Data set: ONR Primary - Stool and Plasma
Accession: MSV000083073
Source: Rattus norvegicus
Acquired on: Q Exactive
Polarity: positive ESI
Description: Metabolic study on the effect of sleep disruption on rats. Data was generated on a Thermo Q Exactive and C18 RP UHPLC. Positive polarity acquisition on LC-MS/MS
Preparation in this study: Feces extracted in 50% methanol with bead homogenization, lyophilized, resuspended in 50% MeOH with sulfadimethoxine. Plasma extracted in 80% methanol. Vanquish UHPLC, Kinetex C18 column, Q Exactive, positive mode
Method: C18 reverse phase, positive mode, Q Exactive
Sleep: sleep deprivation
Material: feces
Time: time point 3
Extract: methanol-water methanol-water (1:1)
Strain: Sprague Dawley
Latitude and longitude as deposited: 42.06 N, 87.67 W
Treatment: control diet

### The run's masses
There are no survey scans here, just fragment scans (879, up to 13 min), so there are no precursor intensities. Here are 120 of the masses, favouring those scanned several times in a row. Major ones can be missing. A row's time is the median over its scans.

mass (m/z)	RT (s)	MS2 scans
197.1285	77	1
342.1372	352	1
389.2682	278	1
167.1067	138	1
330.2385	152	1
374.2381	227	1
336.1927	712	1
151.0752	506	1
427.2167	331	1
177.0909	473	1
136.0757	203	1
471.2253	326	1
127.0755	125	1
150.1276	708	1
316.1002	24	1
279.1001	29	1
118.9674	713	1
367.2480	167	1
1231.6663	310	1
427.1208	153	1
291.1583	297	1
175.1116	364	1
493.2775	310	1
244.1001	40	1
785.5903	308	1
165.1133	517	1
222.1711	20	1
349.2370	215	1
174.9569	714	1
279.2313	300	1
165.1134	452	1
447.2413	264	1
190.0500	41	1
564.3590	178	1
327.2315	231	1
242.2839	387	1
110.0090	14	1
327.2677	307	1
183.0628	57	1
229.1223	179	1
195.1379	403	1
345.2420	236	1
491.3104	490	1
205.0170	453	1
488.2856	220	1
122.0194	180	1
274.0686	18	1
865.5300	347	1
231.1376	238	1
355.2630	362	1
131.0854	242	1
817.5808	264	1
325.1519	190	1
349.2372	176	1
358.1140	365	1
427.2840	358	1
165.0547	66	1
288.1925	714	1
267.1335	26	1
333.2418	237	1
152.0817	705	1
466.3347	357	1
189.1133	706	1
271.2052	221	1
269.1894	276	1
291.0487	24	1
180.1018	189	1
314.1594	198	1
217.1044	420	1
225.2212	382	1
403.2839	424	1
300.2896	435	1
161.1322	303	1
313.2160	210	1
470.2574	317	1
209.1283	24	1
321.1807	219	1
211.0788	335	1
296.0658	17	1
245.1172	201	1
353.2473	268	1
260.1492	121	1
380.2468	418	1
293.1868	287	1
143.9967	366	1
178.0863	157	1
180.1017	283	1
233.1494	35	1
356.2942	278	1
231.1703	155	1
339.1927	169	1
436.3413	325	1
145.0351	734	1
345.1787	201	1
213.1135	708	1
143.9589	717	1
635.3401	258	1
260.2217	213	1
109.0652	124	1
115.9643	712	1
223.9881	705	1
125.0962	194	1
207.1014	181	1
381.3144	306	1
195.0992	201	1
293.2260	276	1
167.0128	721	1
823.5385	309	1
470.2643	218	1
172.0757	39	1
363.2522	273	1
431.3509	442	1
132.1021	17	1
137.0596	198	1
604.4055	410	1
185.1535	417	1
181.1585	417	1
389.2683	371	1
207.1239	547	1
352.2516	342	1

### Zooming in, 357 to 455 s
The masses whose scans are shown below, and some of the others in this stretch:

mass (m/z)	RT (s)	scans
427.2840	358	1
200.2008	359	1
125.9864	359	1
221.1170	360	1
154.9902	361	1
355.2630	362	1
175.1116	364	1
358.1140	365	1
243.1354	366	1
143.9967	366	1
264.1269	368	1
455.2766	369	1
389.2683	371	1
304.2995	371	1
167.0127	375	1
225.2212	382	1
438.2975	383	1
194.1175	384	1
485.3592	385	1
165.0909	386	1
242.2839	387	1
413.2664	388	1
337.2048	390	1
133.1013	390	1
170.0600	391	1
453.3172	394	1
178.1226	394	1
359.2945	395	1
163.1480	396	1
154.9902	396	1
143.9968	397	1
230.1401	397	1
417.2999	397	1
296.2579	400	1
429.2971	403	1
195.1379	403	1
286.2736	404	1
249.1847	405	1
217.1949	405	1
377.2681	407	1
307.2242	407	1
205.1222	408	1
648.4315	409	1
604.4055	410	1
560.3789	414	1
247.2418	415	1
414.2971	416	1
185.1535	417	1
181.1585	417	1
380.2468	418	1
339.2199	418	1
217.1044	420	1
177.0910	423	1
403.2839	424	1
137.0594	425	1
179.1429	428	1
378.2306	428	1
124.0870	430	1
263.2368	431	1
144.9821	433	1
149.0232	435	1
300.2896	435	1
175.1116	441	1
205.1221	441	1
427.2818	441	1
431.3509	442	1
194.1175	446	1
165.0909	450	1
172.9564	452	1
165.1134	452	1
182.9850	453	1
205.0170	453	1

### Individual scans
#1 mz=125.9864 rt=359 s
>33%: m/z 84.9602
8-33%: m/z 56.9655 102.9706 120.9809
Probably not a sample metabolite as such: calcium adduct ion, CaC3H4NO2+. Estimated probability 0.65.

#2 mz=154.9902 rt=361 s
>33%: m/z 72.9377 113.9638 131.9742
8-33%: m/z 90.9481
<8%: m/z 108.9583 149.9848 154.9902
Reads as inorganic or metal-containing ion. Estimated probability 0.80.

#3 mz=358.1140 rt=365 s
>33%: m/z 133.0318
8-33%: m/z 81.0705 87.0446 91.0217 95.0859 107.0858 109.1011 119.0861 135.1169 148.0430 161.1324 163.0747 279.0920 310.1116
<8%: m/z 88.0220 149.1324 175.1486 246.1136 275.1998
Tentative composition C16H24NO4S2+. Estimated probability 0.54.
Assigned peaks:
310.1116 C15H20NO4S+
279.0920 C14H17NO3S+•
246.1136 C14H16NO3+
175.1486 C13H19+
163.0747 C10H11O2+
161.1324 C12H17+
149.1324 C11H17+
148.0430 C5H10NO2S+
135.1169 C10H15+
133.0318 C5H9O2S+
119.0861 C9H11+
109.1011 C8H13+
107.0858 C8H11+
95.0859 C7H11+
91.0217 C3H7OS+
88.0220 C3H6NS+
87.0446 C4H7O2+
81.0705 C6H9+

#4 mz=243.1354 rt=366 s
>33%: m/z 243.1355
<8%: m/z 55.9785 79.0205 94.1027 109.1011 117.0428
Tentative composition C14H20NaO2+. A better scan would help confirm this.

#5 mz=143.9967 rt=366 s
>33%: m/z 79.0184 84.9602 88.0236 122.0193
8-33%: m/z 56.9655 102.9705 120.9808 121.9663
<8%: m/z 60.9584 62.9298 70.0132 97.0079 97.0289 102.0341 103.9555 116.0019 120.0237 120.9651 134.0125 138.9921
By mass alone: 97.0289 C5H5O2+, 79.0184 C5H3O+.

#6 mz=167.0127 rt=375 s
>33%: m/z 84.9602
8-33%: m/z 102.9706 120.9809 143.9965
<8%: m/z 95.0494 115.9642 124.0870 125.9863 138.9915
Reads as inorganic or metal-containing ion. Estimated probability 0.80.

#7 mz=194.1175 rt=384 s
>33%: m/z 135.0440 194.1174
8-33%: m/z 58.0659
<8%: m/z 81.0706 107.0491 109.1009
[M]+ of C11H16NO2; best candidate, uncertain: (4-carboxyphenyl)methyl-trimethylazanium, C[N+](C)(C)Cc1ccc(C(=O)O)cc1. Estimated probability 0.58.
Chance of each structure for C11H16NO2 [M]+:
(4-carboxyphenyl)methyl-trimethylazanium, C[N+](C)(C)Cc1ccc(C(=O)O)cc1: 0.58
(3-carboxyphenyl)methyl-trimethylazanium, C[N+](C)(C)Cc1cccc(C(=O)O)c1: 0.06
none of these: 0.36
Assigned peaks:
194.1174 C11H16NO2+ (precursor)
135.0440 C8H7O2+
107.0491 C7H7O+
81.0706 C6H9+
58.0659 C3H8N+

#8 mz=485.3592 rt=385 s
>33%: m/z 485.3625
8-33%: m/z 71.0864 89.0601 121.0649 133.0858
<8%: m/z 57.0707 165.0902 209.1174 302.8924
By mass alone: 133.0858 C6H13O3+, 121.0649 C8H9O+, 89.0601 C4H9O2+. Possible markers: 133.0858 (polyethylene glycol unit), 89.0601 (polyethylene glycol unit).

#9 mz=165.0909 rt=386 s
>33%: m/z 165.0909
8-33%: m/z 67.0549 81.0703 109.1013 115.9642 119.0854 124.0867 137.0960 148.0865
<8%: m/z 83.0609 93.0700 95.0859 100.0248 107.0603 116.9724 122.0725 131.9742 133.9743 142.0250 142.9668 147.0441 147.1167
Likely formula C10H12O2 ([M+H]+, ion C10H13O2+).

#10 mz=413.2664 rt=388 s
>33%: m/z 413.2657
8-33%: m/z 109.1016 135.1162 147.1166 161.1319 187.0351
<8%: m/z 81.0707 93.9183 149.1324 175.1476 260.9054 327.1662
Tentative composition C24H38NaO4+. Estimated probability 0.72.
Chance of each structure for C24H38O4 [M+Na]+:
3beta,19-Dihydroxychol-5-en-24-oic Acid, CC(CCC(=O)O)C1CCC2C3CC=C4CC(O)CCC4(CO)C3CCC12C: 0.11
C=C(C)C(O)CCC(C)=CCCC(C)=CCCC1CCC(C(=C)C(=O)O)OC1: 0.05
CC1=CC2CC(C)=C(CCC3(C)CCC(C(C)C(=O)O)OO3)C(C)(C)C2CC1: 0.04
none of these: 0.80
Assigned peaks:
413.2657 C24H38NaO4+ (precursor)
175.1476 C13H19+
161.1319 C12H17+
149.1324 C11H17+
147.1166 C11H15+
135.1162 C10H15+
109.1016 C8H13+
81.0707 C6H9+

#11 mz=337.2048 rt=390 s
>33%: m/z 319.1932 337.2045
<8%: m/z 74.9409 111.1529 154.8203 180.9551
Formula candidates: C19H30ClN2O+, score 0.10.

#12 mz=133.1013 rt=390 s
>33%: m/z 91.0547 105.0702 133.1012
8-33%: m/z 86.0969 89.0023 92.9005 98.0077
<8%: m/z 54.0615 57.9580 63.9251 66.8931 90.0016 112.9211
Losses from the precursor: C2H4 to 105.0702, C3H6 to 91.0547. By mass alone: 105.0702 C8H9+, 91.0547 C7H7+. Possible markers: 91.0547 (benzyl or tropylium).

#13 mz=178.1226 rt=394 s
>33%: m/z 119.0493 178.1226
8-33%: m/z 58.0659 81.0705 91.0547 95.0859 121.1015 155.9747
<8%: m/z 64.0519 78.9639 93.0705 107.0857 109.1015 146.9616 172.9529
Likely formula C11H16NO ([M]+, ion C11H16NO+). Estimated probability 0.85.
Chance of each structure for C11H16NO [M]+:
(2-formylphenyl)methyl-trimethylazanium, C[N+](C)(C)Cc1ccccc1C=O: 0.35
trimethyl(phenacyl)azanium, C[N+](C)(C)CC(=O)c1ccccc1: 0.14
(3-formylphenyl)methyl-trimethylazanium, C[N+](C)(C)Cc1cccc(C=O)c1: 0.12
(4-formylphenyl)methyl-trimethylazanium, C[N+](C)(C)Cc1ccc(C=O)cc1: 0.10
none of these: 0.29
Assigned peaks:
178.1226 C11H16NO+ (precursor)
121.1015 C9H13+
119.0493 C8H7O+
109.1015 C8H13+
107.0857 C8H11+
95.0859 C7H11+
93.0705 C7H9+
91.0547 C7H7+
81.0705 C6H9+
58.0659 C3H8N+

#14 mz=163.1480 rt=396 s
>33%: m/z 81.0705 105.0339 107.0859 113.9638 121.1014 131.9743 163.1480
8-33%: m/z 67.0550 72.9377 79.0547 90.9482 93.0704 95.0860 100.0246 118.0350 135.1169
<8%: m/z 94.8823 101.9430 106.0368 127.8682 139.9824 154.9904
Tentative composition C12H19+.

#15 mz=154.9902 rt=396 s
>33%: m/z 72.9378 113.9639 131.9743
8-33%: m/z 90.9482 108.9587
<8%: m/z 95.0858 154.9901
Reads as inorganic or metal-containing ion. Estimated probability 0.80.

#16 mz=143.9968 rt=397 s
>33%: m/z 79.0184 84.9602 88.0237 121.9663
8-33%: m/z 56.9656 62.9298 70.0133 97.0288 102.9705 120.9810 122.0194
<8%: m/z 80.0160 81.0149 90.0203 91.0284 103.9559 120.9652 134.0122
By mass alone: 97.0288 C5H5O2+, 79.0184 C5H3O+.

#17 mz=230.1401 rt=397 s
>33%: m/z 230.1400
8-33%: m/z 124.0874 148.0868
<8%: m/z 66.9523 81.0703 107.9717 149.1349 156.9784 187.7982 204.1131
Composition C12H16N5+; not identified further. A better scan would help confirm this.

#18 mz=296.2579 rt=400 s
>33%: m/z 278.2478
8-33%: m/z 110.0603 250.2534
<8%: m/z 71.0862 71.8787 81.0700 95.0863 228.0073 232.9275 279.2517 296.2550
Likely formula C18H33NO2 ([M+H]+, ion C18H34NO2+). Estimated probability 0.82.
Assigned peaks:
278.2478 C18H32NO+
250.2534 C17H32N+
110.0603 C6H8NO+
95.0863 C7H11+
81.0700 C6H9+
71.0862 C5H11+

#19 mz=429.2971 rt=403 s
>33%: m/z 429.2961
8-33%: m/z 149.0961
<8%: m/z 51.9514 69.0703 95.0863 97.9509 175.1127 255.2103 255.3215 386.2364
By mass alone: 149.0961 C10H13O+, 69.0703 C5H9+.

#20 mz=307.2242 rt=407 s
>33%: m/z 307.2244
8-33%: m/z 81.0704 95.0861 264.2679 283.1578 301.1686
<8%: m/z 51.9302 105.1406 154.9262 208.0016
By mass alone: 95.0861 C7H11+, 81.0704 C6H9+.

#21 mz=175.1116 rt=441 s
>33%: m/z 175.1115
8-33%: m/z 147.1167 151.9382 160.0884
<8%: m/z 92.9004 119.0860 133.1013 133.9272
Composition C12H15O+; not identified further. Possibly formed in the source. Estimated probability 0.99.
Assigned peaks:
175.1115 C12H15O+ (precursor)
160.0884 C11H12O+•
147.1167 C11H15+
133.1013 C10H13+
119.0860 C9H11+

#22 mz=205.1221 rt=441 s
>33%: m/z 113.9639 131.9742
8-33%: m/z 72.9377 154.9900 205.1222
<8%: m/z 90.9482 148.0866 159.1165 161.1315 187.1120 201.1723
Reads as inorganic or metal-containing ion. Estimated probability 0.80.

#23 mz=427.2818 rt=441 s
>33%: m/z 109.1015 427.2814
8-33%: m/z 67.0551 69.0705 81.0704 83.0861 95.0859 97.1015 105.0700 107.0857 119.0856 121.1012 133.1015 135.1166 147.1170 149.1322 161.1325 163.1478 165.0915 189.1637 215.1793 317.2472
Tentatively 11'-Carboxy-gamma-chromanol, Cc1c(O)cc2c(c1C)OC(C)(CCCC(C)CCCC(C)CCC(=O)O)CC2 or a related isomer (C25H40O4, [M+Na]+). Another ion of the same compound would help confirm this. Estimated probability 0.62.
Assigned peaks:
427.2814 C25H40NaO4+ (precursor)
317.2472 C21H33O2+
215.1793 C16H23+
189.1637 C14H21+
165.0915 C10H13O2+
163.1478 C12H19+
161.1325 C12H17+
149.1322 C11H17+
147.1170 C11H15+
135.1166 C10H15+
133.1015 C10H13+
121.1012 C9H13+
119.0856 C9H11+
109.1015 C8H13+
107.0857 C8H11+
105.0700 C8H9+
97.1015 C7H13+
95.0859 C7H11+
83.0861 C6H11+
81.0704 C6H9+
69.0705 C5H9+
67.0551 C5H7+

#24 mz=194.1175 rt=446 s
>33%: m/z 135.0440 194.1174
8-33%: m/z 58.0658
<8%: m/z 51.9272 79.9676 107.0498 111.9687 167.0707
[M]+ of C11H16NO2; best candidate, uncertain: (4-carboxyphenyl)methyl-trimethylazanium, C[N+](C)(C)Cc1ccc(C(=O)O)cc1. Estimated probability 0.58.
Chance of each structure for C11H16NO2 [M]+:
(4-carboxyphenyl)methyl-trimethylazanium, C[N+](C)(C)Cc1ccc(C(=O)O)cc1: 0.58
(3-carboxyphenyl)methyl-trimethylazanium, C[N+](C)(C)Cc1cccc(C(=O)O)c1: 0.06
none of these: 0.36
Assigned peaks:
194.1174 C11H16NO2+ (precursor)
135.0440 C8H7O2+
58.0658 C3H8N+

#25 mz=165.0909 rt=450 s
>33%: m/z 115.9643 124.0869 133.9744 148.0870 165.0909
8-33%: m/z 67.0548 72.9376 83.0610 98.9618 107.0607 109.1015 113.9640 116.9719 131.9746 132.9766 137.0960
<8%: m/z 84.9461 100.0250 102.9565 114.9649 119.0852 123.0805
Tentative composition C10H13O2+.

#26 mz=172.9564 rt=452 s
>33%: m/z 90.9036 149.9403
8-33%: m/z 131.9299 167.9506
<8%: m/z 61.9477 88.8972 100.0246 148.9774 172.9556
Reads as inorganic or metal-containing ion. Estimated probability 0.80.

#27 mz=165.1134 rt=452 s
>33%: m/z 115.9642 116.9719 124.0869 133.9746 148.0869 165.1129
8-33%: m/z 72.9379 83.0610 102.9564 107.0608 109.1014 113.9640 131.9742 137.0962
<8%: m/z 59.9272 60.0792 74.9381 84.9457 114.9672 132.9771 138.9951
Tentative composition C8H13N4+.

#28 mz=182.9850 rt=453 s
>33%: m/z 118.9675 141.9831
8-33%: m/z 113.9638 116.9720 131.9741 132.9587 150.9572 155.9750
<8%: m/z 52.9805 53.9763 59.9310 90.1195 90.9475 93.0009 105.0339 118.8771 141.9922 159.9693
Reads as inorganic or metal-containing ion. Estimated probability 0.80.

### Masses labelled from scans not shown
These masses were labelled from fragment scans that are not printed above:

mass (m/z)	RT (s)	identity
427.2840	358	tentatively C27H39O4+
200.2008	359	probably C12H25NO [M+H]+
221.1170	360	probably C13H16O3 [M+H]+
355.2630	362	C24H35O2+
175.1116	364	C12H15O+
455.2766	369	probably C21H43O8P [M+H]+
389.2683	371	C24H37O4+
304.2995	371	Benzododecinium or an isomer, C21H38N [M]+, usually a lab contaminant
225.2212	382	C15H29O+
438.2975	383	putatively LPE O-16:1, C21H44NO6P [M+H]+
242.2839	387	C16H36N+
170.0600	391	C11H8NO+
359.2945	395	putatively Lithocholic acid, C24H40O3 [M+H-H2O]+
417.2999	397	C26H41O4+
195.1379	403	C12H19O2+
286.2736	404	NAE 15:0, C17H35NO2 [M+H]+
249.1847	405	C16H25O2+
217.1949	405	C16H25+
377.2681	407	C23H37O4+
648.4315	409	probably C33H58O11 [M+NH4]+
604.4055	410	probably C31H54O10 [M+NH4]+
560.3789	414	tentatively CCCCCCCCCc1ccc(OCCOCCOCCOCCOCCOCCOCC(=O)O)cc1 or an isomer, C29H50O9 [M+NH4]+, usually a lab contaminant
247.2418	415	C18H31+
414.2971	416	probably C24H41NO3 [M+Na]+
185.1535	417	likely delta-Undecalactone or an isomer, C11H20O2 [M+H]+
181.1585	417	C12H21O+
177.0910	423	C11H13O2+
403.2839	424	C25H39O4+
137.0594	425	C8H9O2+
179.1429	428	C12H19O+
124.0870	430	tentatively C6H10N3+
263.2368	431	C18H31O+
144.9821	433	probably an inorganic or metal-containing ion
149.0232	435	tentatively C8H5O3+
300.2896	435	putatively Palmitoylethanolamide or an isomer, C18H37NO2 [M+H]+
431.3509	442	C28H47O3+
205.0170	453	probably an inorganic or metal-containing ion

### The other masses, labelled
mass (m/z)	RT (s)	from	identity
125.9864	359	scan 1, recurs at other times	probably a calcium adduct ion (perhaps background, or a peak's tail)
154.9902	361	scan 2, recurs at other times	probably an inorganic or metal-containing ion (perhaps background, or a peak's tail)
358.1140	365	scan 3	tentatively C16H24NO4S2+
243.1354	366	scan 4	tentatively C14H20NaO2+
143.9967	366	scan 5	not assigned
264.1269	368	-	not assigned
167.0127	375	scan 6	probably an inorganic or metal-containing ion
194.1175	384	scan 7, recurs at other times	tentatively (4-carboxyphenyl)methyl-trimethylazanium, C11H16NO2 [M]+, usually a lab contaminant (perhaps background, or a peak's tail)
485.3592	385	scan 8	not assigned
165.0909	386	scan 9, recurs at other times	probably C10H12O2 [M+H]+ (perhaps background, or a peak's tail)
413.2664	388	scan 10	tentatively C24H38NaO4+
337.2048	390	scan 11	not assigned
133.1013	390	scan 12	not assigned
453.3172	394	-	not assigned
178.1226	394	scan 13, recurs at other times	probably C11H16NO [M]+ (perhaps background, or a peak's tail)
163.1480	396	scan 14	tentatively C12H19+
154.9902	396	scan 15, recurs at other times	probably an inorganic or metal-containing ion (perhaps background, or a peak's tail)
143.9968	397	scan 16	not assigned
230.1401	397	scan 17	probably C12H16N5+
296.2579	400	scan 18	probably C18H33NO2 [M+H]+
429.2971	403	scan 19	not assigned
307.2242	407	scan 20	not assigned
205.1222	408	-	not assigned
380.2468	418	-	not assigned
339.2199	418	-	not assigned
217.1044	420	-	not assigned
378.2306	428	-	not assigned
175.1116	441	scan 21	C12H15O+
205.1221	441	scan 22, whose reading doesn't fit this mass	not assigned
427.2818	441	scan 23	tentatively 11'-Carboxy-gamma-chromanol or an isomer, C25H40O4 [M+Na]+
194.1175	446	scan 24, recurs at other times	tentatively (4-carboxyphenyl)methyl-trimethylazanium, C11H16NO2 [M]+, usually a lab contaminant (perhaps background, or a peak's tail)
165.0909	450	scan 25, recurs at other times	tentatively C10H13O2+ (perhaps background, or a peak's tail)
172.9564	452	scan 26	probably an inorganic or metal-containing ion
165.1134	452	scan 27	tentatively C8H13N4+
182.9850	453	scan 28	probably an inorganic or metal-containing ion